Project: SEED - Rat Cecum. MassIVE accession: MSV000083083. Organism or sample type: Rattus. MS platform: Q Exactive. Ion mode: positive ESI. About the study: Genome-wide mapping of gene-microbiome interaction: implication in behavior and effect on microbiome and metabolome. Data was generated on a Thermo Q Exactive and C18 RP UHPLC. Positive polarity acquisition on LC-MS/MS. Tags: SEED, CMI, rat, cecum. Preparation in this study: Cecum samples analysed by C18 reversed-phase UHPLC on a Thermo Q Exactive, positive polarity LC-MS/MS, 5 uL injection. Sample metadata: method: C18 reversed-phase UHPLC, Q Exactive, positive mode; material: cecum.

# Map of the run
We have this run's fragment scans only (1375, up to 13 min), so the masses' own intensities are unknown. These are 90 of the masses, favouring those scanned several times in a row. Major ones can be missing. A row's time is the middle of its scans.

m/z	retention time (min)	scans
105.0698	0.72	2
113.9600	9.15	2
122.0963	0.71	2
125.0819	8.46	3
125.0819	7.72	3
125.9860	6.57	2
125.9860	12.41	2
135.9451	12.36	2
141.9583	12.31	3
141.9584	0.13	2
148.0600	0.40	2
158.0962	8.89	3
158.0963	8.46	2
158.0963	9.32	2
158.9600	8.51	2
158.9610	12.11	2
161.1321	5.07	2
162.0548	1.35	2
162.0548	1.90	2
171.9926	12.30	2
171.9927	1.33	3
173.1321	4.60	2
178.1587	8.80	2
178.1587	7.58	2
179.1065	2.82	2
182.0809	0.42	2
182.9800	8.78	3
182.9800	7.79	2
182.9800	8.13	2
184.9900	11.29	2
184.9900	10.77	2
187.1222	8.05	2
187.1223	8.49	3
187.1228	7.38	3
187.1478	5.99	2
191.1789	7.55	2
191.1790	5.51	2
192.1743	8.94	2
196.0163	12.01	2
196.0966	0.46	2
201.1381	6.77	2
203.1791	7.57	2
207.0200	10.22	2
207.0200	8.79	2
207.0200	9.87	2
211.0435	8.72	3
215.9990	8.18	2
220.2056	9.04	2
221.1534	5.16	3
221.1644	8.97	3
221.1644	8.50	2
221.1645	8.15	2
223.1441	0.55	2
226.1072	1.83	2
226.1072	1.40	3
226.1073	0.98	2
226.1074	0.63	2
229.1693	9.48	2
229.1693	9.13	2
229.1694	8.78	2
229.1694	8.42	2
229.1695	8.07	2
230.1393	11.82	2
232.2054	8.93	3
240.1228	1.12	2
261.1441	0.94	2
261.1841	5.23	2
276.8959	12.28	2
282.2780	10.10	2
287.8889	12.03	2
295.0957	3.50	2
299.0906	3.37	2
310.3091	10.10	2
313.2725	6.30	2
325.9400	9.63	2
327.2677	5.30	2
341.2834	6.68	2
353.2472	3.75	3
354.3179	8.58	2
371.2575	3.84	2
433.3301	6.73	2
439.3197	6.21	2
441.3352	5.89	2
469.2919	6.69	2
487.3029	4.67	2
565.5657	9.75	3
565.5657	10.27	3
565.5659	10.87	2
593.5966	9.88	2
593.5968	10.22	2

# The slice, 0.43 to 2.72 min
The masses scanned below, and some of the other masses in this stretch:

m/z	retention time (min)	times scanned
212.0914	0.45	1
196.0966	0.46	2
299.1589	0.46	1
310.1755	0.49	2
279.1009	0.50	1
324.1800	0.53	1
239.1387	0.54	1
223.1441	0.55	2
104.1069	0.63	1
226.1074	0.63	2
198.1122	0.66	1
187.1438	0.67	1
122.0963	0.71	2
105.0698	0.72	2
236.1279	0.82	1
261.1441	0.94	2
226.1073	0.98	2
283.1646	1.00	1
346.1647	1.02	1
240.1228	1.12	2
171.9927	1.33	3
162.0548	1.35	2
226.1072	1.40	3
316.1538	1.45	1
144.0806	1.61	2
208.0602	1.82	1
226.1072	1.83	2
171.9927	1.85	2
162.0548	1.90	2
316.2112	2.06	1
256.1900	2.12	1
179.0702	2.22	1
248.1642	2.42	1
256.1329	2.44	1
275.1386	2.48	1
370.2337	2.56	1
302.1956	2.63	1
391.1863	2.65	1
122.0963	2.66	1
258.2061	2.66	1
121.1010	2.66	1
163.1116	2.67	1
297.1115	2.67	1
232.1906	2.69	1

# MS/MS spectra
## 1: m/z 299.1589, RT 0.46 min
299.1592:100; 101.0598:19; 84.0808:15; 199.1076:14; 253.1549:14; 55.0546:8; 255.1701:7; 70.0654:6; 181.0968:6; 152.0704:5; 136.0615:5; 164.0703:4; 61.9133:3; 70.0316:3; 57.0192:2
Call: Ion formula probably C14H23N2O5+.
Assigned peaks: 55.0546 = C4H7+; 70.0654 = C4H8N+; 84.0808 = C5H10N+; 101.0598 = C5H9O2+; 152.0704 = C8H10NO2+; 164.0703 = C9H10NO2+; 181.0968 = C9H13N2O2+; 199.1076 = C9H15N2O3+; 253.1549 = C13H21N2O3+; 255.1701 = C13H23N2O3+; 299.1592 = precursor

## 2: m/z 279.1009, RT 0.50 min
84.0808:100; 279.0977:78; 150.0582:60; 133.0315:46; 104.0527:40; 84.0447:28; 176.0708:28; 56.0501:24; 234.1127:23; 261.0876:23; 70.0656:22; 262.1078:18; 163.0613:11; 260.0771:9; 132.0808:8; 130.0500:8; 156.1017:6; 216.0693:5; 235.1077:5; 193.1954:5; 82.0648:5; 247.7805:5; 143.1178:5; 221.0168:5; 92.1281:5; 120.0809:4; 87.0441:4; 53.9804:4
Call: Losses from the precursor: C5H7NO3 to 150.0582. Tentative formulas, best first: C10H19N2O5S+ 0.60. Top candidate: [M+H]+ of C10H18N2O5S. Assuming C10H19N2O5S+: fragment formulas: 216.0693 C9H14NO3S+, 176.0708 C10H10NO2+, 156.1017 C8H14NO2+, 150.0582 C5H12NO2S+, 143.1178 C7H15N2O+, 133.0315 C5H9O2S+, 132.0808 C9H10N+, 130.0500 C5H8NO3+, 120.0809 C8H10N+, 104.0527 C4H10NS+, 87.0441 C4H7O2+, 84.0808 C5H10N+, 84.0447 C4H6NO+, 82.0648 C5H8N+, 70.0656 C4H8N+, 56.0501 C3H6N+. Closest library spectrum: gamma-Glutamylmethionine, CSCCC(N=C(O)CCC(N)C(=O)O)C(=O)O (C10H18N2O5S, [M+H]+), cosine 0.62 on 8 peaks; too weak to name it.

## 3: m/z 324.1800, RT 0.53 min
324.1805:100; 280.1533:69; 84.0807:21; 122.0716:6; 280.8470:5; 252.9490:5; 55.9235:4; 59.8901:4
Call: Ion formula probably C17H26NO5+.
Assigned peaks: 84.0807 = C5H10N+; 280.1533 = C15H22NO4+; 324.1805 = precursor

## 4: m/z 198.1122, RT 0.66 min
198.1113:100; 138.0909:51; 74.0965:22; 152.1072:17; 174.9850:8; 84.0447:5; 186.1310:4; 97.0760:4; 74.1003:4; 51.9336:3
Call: Ion formula C10H16NO3+; adduct and structure open.
Assigned peaks: 74.0965 = C4H12N+; 84.0447 = C4H6NO+; 138.0909 = C8H12NO+; 152.1072 = C9H14NO+; 198.1113 = precursor

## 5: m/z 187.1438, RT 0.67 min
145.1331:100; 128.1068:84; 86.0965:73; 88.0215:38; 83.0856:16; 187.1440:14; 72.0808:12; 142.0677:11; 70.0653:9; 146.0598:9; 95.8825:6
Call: N-(5-acetamidopentyl)acetamide, CC(=O)NCCCCCNC(C)=O; C9H18N2O2, [M+H]+. No standard was run.
Assigned peaks: 70.0653 = C4H8N+; 72.0808 = C4H10N+; 83.0856 = C6H11+; 86.0965 = C5H12N+; 128.1068 = C7H14NO+ (piece *CCCCCNC(C)=O); 145.1331 = C7H17N2O+; 187.1440 = precursor
Structure candidates for C9H18N2O2 [M+H]+, most likely first: 0.96 N-(5-acetamidopentyl)acetamide, CC(=O)NCCCCCNC(C)=O; 0.04 not listed

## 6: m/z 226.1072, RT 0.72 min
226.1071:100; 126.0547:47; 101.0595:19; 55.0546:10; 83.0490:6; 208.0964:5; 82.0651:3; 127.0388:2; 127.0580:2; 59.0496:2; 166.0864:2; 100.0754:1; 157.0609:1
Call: Likely formula C11H15NO4 ([M+H]+, ion C11H16NO4+).
Assigned peaks: 55.0546 = C4H7+; 82.0651 = C5H8N+; 83.0490 = C5H7O+; 101.0595 = C5H9O2+; 126.0547 = C6H8NO2+; 127.0388 = C6H7O3+; 208.0964 = C11H14NO3+; 226.1071 = precursor
Structure candidates for C11H15NO4 [M+H]+, most likely first: 0.17 5-(3-hydroxy-2-methyl-4-oxo-1-pyridinyl)pentanoic acid, Cc1c(O)c(=O)ccn1CCCCC(=O)O; 0.06 Cc1cc(O)cc(=O)n1CCCCC(=O)O (in silico); 0.77 not listed

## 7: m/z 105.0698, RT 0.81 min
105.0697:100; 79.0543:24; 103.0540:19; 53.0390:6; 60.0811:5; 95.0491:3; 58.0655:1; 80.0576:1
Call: Ion formula C8H9+; adduct and structure open.
Assigned peaks: 53.0390 = C4H5+; 79.0543 = C6H7+; 105.0697 = precursor

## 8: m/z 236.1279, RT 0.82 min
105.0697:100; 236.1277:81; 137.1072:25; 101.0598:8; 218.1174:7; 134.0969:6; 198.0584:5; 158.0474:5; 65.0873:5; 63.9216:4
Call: Ion formula C13H18NO3+; adduct and structure open.
Assigned peaks: 101.0598 = C5H9O2+; 105.0697 = C8H9+; 134.0969 = C9H12N+; 218.1174 = C13H16NO2+; 236.1277 = precursor

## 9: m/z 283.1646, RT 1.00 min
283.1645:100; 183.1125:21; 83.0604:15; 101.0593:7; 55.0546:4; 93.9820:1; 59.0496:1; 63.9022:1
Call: Ion formula probably C14H23N2O4+.
Assigned peaks: 55.0546 = C4H7+; 59.0496 = C3H7O+; 83.0604 = C4H7N2+; 101.0593 = C5H9O2+; 183.1125 = C9H15N2O2+; 283.1645 = precursor
Structure candidates for C14H23N2O4 [M]+, most likely first: 0.16 Cc1n(CCCCC(=O)O)cc[n+]1CCCCC(=O)O (in silico); 0.84 not listed

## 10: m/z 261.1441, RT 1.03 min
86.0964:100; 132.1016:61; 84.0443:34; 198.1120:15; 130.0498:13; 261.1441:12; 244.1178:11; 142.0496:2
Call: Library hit: gamma-Glutamylleucine; C11H20N2O5; [M+H]+; CC(C)CC(NC(=O)CCC(N)C(=O)O)C(=O)O. Regioisomers cannot be ruled out by MS2.
Assigned peaks: 84.0443 = C4H6NO+; 86.0964 = C5H12N+; 130.0498 = C5H8NO3+; 132.1016 = C6H14NO2+; 142.0496 = C6H8NO3+; 198.1120 = C10H16NO3+; 244.1178 = C11H18NO5+; 261.1441 = precursor

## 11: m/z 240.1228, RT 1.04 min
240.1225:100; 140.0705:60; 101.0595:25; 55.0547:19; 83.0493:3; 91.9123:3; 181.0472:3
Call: Ion formula C12H18NO4+; adduct and structure open.
Assigned peaks: 55.0547 = C4H7+; 83.0493 = C5H7O+; 101.0595 = C5H9O2+; 140.0705 = C7H10NO2+; 240.1225 = precursor
Structure candidates for C12H17NO4 [M+H]+, most likely first: 0.17 CCc1c(O)c(=O)ccn1CCCCC(=O)O (in silico); 0.83 not listed

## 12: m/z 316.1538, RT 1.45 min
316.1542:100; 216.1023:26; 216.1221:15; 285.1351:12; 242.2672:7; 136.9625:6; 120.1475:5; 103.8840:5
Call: Ion formula C18H22NO4+; adduct and structure open.
Assigned peaks: 216.1023 = C13H14NO2+; 216.1221 = C10H18NO4+; 285.1351 = C17H19NO3+•; 316.1542 = precursor

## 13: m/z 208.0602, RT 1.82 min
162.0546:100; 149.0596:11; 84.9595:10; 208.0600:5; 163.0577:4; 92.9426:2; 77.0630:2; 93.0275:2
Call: Likely formula C10H9NO4 ([M+H]+, ion C10H10NO4+).
Assigned peaks: 149.0596 = C9H9O2+; 162.0546 = C9H8NO2+; 208.0600 = precursor

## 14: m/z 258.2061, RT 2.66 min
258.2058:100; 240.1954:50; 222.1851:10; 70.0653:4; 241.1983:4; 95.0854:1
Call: Likely formula C14H27NO3 ([M+H]+, ion C14H28NO3+).
Assigned peaks: 70.0653 = C4H8N+; 222.1851 = C14H24NO+; 240.1954 = C14H26NO2+; 258.2058 = precursor
Structure candidates for C14H27NO3 [M+H]+, most likely first: 0.21 CC1NC(CCCCCCCC(=O)O)CCC1O; 0.79 not listed

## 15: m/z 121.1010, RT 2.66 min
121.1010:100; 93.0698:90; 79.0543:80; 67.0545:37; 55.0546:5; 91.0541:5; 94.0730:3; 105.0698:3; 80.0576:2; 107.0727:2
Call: Ion formula C9H13+; adduct and structure open.
Assigned peaks: 55.0546 = C4H7+; 67.0545 = C5H7+; 79.0543 = C6H7+; 91.0541 = C7H7+; 93.0698 = C7H9+; 121.1010 = precursor

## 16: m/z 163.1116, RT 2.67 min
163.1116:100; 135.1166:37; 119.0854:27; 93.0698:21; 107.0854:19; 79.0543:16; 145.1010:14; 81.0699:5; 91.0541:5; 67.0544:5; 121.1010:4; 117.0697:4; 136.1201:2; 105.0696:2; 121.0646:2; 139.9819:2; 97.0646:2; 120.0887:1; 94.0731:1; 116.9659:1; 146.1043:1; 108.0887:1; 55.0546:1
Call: Ion formula C11H15O+; adduct and structure open.
Assigned peaks: 67.0544 = C5H7+; 79.0543 = C6H7+; 81.0699 = C6H9+; 91.0541 = C7H7+; 93.0698 = C7H9+; 97.0646 = C6H9O+; 105.0696 = C8H9+; 107.0854 = C8H11+; 117.0697 = C9H9+; 119.0854 = C9H11+; 121.0646 = C8H9O+; 121.1010 = C9H13+; 135.1166 = C10H15+; 145.1010 = C11H13+; 163.1116 = precursor

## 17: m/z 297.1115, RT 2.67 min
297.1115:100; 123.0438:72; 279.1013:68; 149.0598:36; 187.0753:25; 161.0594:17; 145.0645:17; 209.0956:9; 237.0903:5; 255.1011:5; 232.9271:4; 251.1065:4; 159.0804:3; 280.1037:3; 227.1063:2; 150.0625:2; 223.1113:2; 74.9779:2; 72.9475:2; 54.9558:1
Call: Ion formula C18H17O4+; adduct and structure open.
Assigned peaks: 123.0438 = C7H7O2+; 145.0645 = C10H9O+; 149.0598 = C9H9O2+; 159.0804 = C11H11O+; 161.0594 = C10H9O2+; 187.0753 = C12H11O2+; 209.0956 = C15H13O+; 237.0903 = C16H13O2+; 251.1065 = C17H15O2+; 255.1011 = C16H15O3+; 279.1013 = C18H15O3+; 297.1115 = precursor

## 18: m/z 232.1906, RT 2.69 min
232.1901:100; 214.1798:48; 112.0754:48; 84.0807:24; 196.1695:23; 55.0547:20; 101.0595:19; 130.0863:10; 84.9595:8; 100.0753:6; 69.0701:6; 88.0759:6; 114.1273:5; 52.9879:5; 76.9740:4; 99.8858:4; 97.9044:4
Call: Likely formula C12H25NO3 ([M+H]+, ion C12H26NO3+).
Assigned peaks: 55.0547 = C4H7+; 69.0701 = C5H9+; 84.0807 = C5H10N+; 88.0759 = C4H10NO+; 100.0753 = C5H10NO+; 101.0595 = C5H9O2+; 112.0754 = C6H10NO+; 114.1273 = C7H16N+; 130.0863 = C6H12NO2+; 196.1695 = C12H22NO+; 214.1798 = C12H24NO2+; 232.1901 = precursor

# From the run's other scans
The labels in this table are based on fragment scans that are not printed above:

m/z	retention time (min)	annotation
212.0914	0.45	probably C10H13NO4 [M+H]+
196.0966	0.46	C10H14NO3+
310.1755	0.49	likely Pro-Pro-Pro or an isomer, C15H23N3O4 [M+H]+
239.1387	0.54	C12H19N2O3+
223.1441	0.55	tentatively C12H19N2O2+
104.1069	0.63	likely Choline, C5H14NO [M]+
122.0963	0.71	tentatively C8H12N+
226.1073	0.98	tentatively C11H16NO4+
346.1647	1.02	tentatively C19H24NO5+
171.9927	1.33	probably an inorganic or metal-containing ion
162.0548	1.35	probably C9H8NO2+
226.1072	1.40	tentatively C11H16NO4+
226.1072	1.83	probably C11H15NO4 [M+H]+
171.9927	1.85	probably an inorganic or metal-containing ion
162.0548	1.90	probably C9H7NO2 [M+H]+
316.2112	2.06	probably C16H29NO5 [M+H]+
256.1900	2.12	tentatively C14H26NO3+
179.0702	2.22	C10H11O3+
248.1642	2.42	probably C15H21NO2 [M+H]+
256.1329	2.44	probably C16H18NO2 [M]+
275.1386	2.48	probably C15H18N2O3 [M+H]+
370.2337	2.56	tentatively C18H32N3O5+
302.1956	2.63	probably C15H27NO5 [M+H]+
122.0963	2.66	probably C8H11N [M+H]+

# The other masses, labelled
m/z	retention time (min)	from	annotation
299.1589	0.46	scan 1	tentatively C14H23N2O5+
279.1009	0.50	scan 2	not assigned
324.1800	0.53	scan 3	tentatively C17H26NO5+
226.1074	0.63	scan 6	probably C11H15NO4 [M+H]+
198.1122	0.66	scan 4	C10H16NO3+
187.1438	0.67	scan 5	N-(5-acetamidopentyl)acetamide, C9H18N2O2 [M+H]+
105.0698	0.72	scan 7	C8H9+
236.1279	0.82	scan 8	C13H18NO3+
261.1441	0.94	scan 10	putatively gamma-Glutamylleucine or an isomer, C11H20N2O5 [M+H]+
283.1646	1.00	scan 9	tentatively C14H23N2O4+
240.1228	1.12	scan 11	C12H18NO4+
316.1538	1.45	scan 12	C18H22NO4+
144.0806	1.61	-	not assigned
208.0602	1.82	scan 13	probably C10H9NO4 [M+H]+
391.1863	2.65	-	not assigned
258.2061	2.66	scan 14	probably C14H27NO3 [M+H]+
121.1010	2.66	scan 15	C9H13+
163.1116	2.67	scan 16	C11H15O+
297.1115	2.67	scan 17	C18H17O4+
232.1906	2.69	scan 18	probably C12H25NO3 [M+H]+